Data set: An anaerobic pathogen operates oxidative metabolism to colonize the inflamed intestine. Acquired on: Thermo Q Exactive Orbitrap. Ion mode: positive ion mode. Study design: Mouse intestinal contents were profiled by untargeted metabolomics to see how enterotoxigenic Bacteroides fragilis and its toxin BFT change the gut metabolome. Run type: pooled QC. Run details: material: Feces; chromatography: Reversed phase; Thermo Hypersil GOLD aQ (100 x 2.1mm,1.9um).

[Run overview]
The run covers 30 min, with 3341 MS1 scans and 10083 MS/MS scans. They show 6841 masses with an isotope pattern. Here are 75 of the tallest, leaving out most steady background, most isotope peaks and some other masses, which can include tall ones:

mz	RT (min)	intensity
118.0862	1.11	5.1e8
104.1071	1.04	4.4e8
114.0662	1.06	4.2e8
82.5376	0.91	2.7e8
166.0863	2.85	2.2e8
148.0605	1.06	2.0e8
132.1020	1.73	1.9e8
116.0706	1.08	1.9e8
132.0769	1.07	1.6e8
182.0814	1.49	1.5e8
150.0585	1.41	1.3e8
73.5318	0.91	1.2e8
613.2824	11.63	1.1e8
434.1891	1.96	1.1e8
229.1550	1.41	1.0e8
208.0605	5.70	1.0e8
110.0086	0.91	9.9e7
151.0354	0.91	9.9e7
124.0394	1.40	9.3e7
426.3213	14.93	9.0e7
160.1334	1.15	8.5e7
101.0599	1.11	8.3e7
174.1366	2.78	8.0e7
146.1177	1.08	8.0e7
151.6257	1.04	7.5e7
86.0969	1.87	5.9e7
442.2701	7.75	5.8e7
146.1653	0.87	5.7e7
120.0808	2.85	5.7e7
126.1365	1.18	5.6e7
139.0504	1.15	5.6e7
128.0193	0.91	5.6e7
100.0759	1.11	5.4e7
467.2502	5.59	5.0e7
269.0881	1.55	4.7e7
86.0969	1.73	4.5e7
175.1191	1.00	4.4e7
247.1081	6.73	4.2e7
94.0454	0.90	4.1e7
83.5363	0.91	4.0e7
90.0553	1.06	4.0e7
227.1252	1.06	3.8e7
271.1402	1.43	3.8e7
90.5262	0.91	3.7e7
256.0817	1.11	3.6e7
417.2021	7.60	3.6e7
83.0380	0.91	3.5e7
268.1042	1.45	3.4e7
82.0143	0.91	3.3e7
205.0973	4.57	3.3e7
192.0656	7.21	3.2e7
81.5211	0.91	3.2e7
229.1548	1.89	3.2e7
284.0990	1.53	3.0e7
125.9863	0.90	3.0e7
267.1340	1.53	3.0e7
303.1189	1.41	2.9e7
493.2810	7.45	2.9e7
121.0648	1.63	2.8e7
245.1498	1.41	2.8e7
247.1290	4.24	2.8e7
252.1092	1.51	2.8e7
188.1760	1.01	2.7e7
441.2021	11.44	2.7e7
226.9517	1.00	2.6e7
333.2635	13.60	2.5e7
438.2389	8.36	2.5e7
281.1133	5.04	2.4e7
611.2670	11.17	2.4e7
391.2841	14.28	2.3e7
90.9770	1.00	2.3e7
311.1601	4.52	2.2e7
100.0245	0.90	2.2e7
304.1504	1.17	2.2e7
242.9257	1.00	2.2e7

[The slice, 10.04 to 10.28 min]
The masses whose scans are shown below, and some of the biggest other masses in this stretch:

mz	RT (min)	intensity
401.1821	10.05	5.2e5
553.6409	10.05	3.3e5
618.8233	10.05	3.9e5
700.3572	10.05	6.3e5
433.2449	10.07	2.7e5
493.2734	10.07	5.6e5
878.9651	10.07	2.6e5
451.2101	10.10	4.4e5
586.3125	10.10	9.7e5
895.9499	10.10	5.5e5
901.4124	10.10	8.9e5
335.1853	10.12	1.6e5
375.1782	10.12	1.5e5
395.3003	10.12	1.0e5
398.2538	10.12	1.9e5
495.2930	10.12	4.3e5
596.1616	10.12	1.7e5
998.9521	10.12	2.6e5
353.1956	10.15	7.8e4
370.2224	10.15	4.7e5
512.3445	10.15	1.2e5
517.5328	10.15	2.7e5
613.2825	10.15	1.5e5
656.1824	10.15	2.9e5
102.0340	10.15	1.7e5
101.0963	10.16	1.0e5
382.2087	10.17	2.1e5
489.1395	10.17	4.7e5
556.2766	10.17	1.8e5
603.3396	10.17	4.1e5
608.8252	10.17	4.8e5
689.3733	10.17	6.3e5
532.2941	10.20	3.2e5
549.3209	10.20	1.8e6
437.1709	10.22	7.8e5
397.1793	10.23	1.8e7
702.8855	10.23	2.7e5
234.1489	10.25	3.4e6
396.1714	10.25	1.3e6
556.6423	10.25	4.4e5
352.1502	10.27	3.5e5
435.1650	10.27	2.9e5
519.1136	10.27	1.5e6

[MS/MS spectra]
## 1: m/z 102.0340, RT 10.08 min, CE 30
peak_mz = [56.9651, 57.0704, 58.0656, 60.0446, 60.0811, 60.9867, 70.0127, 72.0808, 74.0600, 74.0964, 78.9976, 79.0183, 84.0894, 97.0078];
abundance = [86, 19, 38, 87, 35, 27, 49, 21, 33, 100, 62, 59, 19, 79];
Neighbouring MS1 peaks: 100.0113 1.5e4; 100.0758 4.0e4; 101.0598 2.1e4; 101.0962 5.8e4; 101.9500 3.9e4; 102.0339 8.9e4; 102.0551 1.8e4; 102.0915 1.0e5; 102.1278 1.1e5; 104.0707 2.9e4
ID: Formula: undetermined. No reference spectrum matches. The spectrum may be mixed.

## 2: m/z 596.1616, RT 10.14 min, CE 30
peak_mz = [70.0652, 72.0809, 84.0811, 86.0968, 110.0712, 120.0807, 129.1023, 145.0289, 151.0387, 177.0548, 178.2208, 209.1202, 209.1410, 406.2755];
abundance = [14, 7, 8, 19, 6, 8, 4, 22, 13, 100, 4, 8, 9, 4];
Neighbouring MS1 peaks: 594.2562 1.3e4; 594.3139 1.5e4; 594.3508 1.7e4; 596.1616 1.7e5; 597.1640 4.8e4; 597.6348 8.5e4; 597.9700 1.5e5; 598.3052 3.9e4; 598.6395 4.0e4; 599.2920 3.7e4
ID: Composition C26H30NO15+; not identified further.
Peak assignments:
- 145.0289 C9H5O2+
- 151.0387 C8H7O3+
- 177.0548 C10H9O3+

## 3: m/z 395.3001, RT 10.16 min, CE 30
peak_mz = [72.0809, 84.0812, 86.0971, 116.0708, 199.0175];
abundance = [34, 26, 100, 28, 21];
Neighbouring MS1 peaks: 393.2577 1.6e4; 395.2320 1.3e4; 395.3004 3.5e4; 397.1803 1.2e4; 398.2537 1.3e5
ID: By mass alone: 116.0708 C5H10NO2+, 84.0812 C5H10N+, 72.0809 C4H10N+. Formula: undetermined. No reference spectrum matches.

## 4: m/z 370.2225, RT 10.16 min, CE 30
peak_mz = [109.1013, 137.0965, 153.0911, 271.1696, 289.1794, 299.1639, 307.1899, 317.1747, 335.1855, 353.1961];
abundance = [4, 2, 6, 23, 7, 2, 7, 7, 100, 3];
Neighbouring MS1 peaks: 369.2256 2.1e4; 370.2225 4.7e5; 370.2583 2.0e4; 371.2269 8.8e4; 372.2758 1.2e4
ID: Best ion formula, uncertain: C19H32NO6+.
Peak assignments:
- 109.1013 C8H13+
- 153.0911 C9H13O2+
- 271.1696 C18H23O2+
- 289.1794 C18H25O3+
- 307.1899 C18H27O4+
- 317.1747 C19H25O4+
- 335.1855 C19H27O5+

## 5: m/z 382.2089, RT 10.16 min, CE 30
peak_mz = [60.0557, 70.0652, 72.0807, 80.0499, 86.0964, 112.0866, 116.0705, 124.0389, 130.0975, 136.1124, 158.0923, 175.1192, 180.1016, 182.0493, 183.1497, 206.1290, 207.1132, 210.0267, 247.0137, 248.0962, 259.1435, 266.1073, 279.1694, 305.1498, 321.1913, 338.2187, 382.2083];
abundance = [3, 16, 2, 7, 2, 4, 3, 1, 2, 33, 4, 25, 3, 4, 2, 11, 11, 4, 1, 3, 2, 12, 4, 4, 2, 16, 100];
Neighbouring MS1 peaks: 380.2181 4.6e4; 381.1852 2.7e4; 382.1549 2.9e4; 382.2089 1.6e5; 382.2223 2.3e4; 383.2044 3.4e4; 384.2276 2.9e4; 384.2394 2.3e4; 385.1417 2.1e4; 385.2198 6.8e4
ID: Mass differences fit CO2 to 338.2187. By mass alone: 158.0923 C6H12N3O2+, 136.1124 C9H14N+, 116.0705 C5H10NO2+, 112.0866 C5H10N3+, 86.0964 C5H12N+, 80.0499 C5H6N+, 70.0652 C4H8N+. Tentative formulas, best first: C17H28N5O5+, score 0.30. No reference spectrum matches.

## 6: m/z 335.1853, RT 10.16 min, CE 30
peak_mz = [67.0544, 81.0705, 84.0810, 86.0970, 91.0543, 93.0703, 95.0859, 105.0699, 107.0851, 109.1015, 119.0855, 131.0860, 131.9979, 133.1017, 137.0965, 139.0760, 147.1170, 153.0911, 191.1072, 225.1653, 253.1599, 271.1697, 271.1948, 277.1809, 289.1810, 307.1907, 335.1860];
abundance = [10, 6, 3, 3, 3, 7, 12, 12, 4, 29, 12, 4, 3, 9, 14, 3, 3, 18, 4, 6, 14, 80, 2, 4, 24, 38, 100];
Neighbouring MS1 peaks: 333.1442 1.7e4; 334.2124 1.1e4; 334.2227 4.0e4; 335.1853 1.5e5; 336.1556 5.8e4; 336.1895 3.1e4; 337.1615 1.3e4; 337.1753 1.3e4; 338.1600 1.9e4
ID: Elutes with scan 4, and together they fit one molecule, C19H28O6, as [M+NH4]+ there and [M+H-H2O]+ here. The ion is then C19H27O5+.
Peak assignments:
- 67.0544 C5H7+
- 81.0705 C6H9+
- 91.0543 C7H7+
- 93.0703 C7H9+
- 95.0859 C7H11+
- 105.0699 C8H9+
- 107.0851 C8H11+
- 109.1015 C8H13+
- 119.0855 C9H11+
- 131.0860 C10H11+
- 133.1017 C10H13+
- 137.0965 C9H13O+
- 139.0760 C8H11O2+
- 153.0911 C9H13O2+
- 191.1072 C12H15O2+
- 253.1599 C18H21O+
- 271.1697 C18H23O2+
- 277.1809 C17H25O3+
- 289.1810 C18H25O3+
- 307.1907 C18H27O4+
- 335.1860 C19H27O5+ (precursor)

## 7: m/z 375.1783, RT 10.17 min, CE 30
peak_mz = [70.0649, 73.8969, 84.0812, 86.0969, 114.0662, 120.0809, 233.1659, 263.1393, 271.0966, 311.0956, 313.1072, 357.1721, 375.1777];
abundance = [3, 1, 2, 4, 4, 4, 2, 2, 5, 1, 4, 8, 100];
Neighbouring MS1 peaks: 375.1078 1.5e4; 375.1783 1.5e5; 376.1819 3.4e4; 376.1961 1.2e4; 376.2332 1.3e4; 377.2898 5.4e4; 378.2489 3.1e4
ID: Appears at about the same time as scan 4, and the two masses fit one molecule, C19H28O6, as [M+NH4]+ there and [M+Na]+ here. Going by this scan only: By mass alone: 120.0809 C8H10N+, 114.0662 C4H8N3O+, 86.0969 C5H12N+, 84.0812 C5H10N+, 70.0649 C4H8N+. Formula: undetermined. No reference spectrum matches.

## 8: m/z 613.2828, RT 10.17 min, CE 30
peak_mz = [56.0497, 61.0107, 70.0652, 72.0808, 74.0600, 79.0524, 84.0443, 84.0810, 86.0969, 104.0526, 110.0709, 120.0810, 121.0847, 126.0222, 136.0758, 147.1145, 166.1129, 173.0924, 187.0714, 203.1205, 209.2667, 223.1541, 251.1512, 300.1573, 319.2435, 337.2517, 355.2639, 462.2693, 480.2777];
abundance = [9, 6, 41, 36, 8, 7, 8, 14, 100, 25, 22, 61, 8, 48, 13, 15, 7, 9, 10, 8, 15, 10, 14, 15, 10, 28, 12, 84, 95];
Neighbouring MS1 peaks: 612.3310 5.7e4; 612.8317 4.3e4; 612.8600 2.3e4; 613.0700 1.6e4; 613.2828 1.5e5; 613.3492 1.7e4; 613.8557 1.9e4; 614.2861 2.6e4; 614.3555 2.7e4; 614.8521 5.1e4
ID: Ion C26H49N2O10S2+, likely [M+NH4]+ of C26H45NO10S2; structure open. Likely class: Steroids and steroid derivatives.
Candidates for C26H45NO10S2 [M+NH4]+, with the chance of each:
- 3-Sulfocholyltaurine, CC(CCC(=O)NCCS(=O)(=O)O)C1CCC2C3C(O)CC4CC(OS(=O)(=O)O)CCC4(C)C3CC(O)C12C (4%)
- CC(CCC(=O)NCCS(=O)(=O)O)C1CCC2C3C(OS(=O)(=O)O)C(O)C4CC(O)CCC4(C)C3CCC12C (4%)
- CC(CCC(=O)NCCS(=O)(=O)O)C1CCC2C3C(OS(=O)(=O)O)CC4CC(O)CCC4(C)C3CC(O)C12C (4%)
- something else (88%)
Peak assignments:
- 56.0497 C3H6N+
- 61.0107 C2H5S+
- 70.0652 C4H8N+
- 72.0808 C4H10N+
- 74.0600 C3H8NO+
- 84.0443 C4H6NO+
- 84.0810 C5H10N+
- 86.0969 C5H12N+
- 104.0526 C4H10NS+
- 120.0810 C8H10N+
- 126.0222 C2H8NO3S+
- 136.0758 C8H10NO+
- 173.0924 C7H13N2O3+
- 187.0714 C7H11N2O4+
- 223.1541 C10H23O5+
- 251.1512 C14H21NO3+•
- 337.2517 C16H37N2O3S+
- 355.2639 C24H35O2+
- 462.2693 C22H40NO9+

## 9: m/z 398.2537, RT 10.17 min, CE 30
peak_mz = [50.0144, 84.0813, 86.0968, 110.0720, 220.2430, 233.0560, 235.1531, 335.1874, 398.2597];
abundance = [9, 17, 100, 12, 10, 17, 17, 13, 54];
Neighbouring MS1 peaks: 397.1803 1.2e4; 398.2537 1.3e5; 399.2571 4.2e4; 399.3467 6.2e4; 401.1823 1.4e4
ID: By mass alone: 86.0968 C5H12N+, 84.0813 C5H10N+. Formula: undetermined. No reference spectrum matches.

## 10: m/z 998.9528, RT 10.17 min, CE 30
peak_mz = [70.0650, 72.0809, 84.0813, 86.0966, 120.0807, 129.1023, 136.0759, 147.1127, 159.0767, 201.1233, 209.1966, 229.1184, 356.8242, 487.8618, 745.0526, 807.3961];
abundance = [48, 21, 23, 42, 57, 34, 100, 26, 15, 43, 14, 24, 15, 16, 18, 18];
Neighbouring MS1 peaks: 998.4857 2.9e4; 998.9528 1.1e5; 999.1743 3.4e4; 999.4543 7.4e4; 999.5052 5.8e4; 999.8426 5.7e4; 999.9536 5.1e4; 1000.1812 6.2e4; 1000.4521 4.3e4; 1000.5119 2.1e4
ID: By mass alone: 159.0767 C6H11N2O3+, 147.1127 C6H15N2O2+, 136.0759 C8H10NO+, 129.1023 C6H13N2O+, 120.0807 C8H10N+, 86.0966 C5H12N+, 84.0813 C5H10N+, 72.0809 C4H10N+, 70.0650 C4H8N+. Formula: undetermined. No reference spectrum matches. The spectrum may be mixed.

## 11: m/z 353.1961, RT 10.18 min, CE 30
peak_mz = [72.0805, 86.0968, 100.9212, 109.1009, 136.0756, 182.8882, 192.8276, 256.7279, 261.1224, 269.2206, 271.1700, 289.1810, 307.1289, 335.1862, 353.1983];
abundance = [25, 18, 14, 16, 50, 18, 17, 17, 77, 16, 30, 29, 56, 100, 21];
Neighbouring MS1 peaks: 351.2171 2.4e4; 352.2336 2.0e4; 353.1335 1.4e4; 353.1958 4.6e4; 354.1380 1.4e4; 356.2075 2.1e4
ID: Appears at about the same time as scan 4, and together they fit one molecule, C19H28O6, as [M+NH4]+ there and [M+H]+ here. Without that clue: Mass differences fit H2O to 335.1862, CH2O2 + H2O to 289.1810. By mass alone: 136.0756 C8H10NO+, 109.1009 C8H13+, 86.0968 C5H12N+, 72.0805 C4H10N+. Formula: undetermined. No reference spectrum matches.

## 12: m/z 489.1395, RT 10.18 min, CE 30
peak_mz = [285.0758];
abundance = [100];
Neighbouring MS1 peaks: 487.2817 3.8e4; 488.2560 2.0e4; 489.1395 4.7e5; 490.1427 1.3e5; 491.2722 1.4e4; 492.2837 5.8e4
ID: Best ion formula, uncertain: C24H25O11+.
Candidates for C24H24O11 [M+H]+, with the chance of each:
- Acetylglycitin, COc1cc2c(=O)c(-c3ccc(O)cc3)coc2cc1OC1OC(COC(C)=O)C(O)C(O)C1O (8%)
- COc1ccc(-c2cc(=O)c3c(O)cc(OC4OC(COC(C)=O)C(O)C(O)C4O)cc3o2)cc1 (4%)
- COc1ccc(-c2cc(=O)c3c(O)cc(OC4OC(CO)C(O)C(O)C4OC(C)=O)cc3o2)cc1 (4%)
- something else (84%)
Peak assignments:
- 285.0758 C16H13O5+

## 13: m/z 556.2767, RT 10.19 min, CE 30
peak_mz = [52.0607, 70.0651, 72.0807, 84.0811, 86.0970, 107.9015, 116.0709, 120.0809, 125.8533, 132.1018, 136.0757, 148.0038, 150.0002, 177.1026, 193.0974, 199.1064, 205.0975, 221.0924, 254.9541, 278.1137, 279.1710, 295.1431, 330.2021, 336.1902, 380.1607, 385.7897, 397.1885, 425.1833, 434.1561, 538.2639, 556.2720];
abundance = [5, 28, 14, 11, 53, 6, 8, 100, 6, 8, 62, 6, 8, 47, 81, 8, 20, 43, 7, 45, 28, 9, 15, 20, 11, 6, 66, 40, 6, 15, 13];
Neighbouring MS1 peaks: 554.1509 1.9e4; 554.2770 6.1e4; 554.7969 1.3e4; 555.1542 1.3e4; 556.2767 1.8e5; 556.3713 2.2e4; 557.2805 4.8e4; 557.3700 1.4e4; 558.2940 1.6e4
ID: Level 3: C28H37N5O7 | [M+H]+ | Leu-enkephalin or isomer | c1(CC(NC(=O)CNC(=O)CNC(=O)C(N)Cc2ccc(O)cc2)C(=O)NC(CC(C)C)C(=O)O)ccccc1. Belongs to Organic acids and derivatives / Carboxylic acids and derivatives.
Peak assignments:
- 86.0970 C5H12N+
- 120.0809 C8H10N+
- 132.1018 C6H14NO2+
- 136.0757 C8H10NO+
- 177.1026 C10H13N2O+
- 193.0974 C10H13N2O2+
- 205.0975 C11H13N2O2+
- 221.0924 C11H13N2O3+
- 278.1137 C13H16N3O4+
- 279.1710 C15H23N2O3+
- 556.2720 C28H38N5O7+ (precursor)

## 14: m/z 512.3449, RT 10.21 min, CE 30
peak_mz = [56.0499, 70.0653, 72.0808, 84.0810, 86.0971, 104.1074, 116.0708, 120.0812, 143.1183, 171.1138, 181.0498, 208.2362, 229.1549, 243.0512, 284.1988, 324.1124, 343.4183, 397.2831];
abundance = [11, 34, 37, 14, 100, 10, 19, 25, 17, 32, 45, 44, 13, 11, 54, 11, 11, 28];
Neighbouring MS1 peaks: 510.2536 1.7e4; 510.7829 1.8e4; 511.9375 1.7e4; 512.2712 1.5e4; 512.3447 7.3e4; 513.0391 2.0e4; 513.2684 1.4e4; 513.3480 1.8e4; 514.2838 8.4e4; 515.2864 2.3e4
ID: Ion C25H46N5O6+, likely [M+H]+ of C25H45N5O6; structure open.
Peak assignments:
- 56.0499 C3H6N+
- 70.0653 C4H8N+
- 72.0808 C4H10N+
- 84.0810 C5H10N+
- 86.0971 C5H12N+
- 104.1074 C5H14NO+
- 116.0708 C5H10NO2+
- 120.0812 C8H10N+
- 143.1183 C7H15N2O+
- 171.1138 C8H15N2O2+
- 181.0498 C9H9O4+
- 229.1549 C11H21N2O3+
- 243.0512 C11H7N4O3+

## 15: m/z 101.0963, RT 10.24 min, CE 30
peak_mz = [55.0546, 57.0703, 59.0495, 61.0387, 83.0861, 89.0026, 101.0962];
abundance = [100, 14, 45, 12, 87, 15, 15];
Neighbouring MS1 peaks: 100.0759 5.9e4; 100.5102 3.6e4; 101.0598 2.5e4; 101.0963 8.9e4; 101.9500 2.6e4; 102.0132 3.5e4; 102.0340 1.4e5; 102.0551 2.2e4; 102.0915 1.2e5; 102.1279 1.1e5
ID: Ion C6H13O+, likely [M+H]+ of C6H12O; structure open.
Peak assignments:
- 55.0546 C4H7+
- 57.0703 C4H9+
- 59.0495 C3H7O+
- 83.0861 C6H11+
- 101.0962 C6H13O+ (precursor)

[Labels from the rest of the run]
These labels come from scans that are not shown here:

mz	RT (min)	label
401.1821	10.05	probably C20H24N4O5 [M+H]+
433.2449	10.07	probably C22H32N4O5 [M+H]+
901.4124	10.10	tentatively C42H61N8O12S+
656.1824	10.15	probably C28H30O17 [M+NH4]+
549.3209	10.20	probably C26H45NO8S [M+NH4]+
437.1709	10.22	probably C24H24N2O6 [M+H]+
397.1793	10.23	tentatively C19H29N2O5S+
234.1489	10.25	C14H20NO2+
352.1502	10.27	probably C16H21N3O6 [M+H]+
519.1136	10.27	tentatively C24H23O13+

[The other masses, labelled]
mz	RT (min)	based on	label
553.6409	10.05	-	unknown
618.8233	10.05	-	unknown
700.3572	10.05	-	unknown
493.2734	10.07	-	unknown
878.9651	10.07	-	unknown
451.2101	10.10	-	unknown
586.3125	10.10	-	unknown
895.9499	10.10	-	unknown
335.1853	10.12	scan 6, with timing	probably [M+H-H2O]+ of the molecule that gives 370.2224 (tentatively C19H28O6)
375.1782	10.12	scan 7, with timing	probably [M+Na]+ of the molecule that gives 370.2224 (tentatively C19H28O6)
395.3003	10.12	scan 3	unknown
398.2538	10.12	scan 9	unknown
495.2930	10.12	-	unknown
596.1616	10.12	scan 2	C26H30NO15+
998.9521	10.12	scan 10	unknown
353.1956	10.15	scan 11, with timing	probably [M+H]+ of the molecule that gives 370.2224 (tentatively C19H28O6)
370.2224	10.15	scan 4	tentatively C19H32NO6+, which with 353.1956, 375.1782 and 335.1853 fits [M+NH4]+ of C19H28O6
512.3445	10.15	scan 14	probably C25H45N5O6 [M+H]+
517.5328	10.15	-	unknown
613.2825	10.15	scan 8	probably C26H45NO10S2 [M+NH4]+
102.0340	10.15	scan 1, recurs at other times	unknown (perhaps background, or a peak's tail)
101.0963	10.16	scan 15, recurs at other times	probably C6H12O [M+H]+ (perhaps background, or a peak's tail)
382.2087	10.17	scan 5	unknown
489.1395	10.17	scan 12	tentatively C24H25O11+
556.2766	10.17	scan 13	tentatively Leu-enkephalin or an isomer, C28H37N5O7 [M+H]+, often an added standard
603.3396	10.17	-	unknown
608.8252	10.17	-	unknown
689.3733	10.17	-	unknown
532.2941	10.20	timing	probably [M+H]+ of the molecule that gives 549.3209 (C26H45NO8S)
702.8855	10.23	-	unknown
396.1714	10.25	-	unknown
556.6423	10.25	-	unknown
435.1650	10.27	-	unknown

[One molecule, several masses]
- At 10.15 min, 4 masses probably come from one molecule, C19H28O6: 370.2224 [M+NH4]+, 353.1956 [M+H]+, 375.1782 [M+Na]+ and 335.1853 [M+H-H2O]+.
- At 10.20 min, 2 masses probably come from one molecule, C26H45NO8S: 549.3209 [M+NH4]+ and 532.2941 [M+H]+.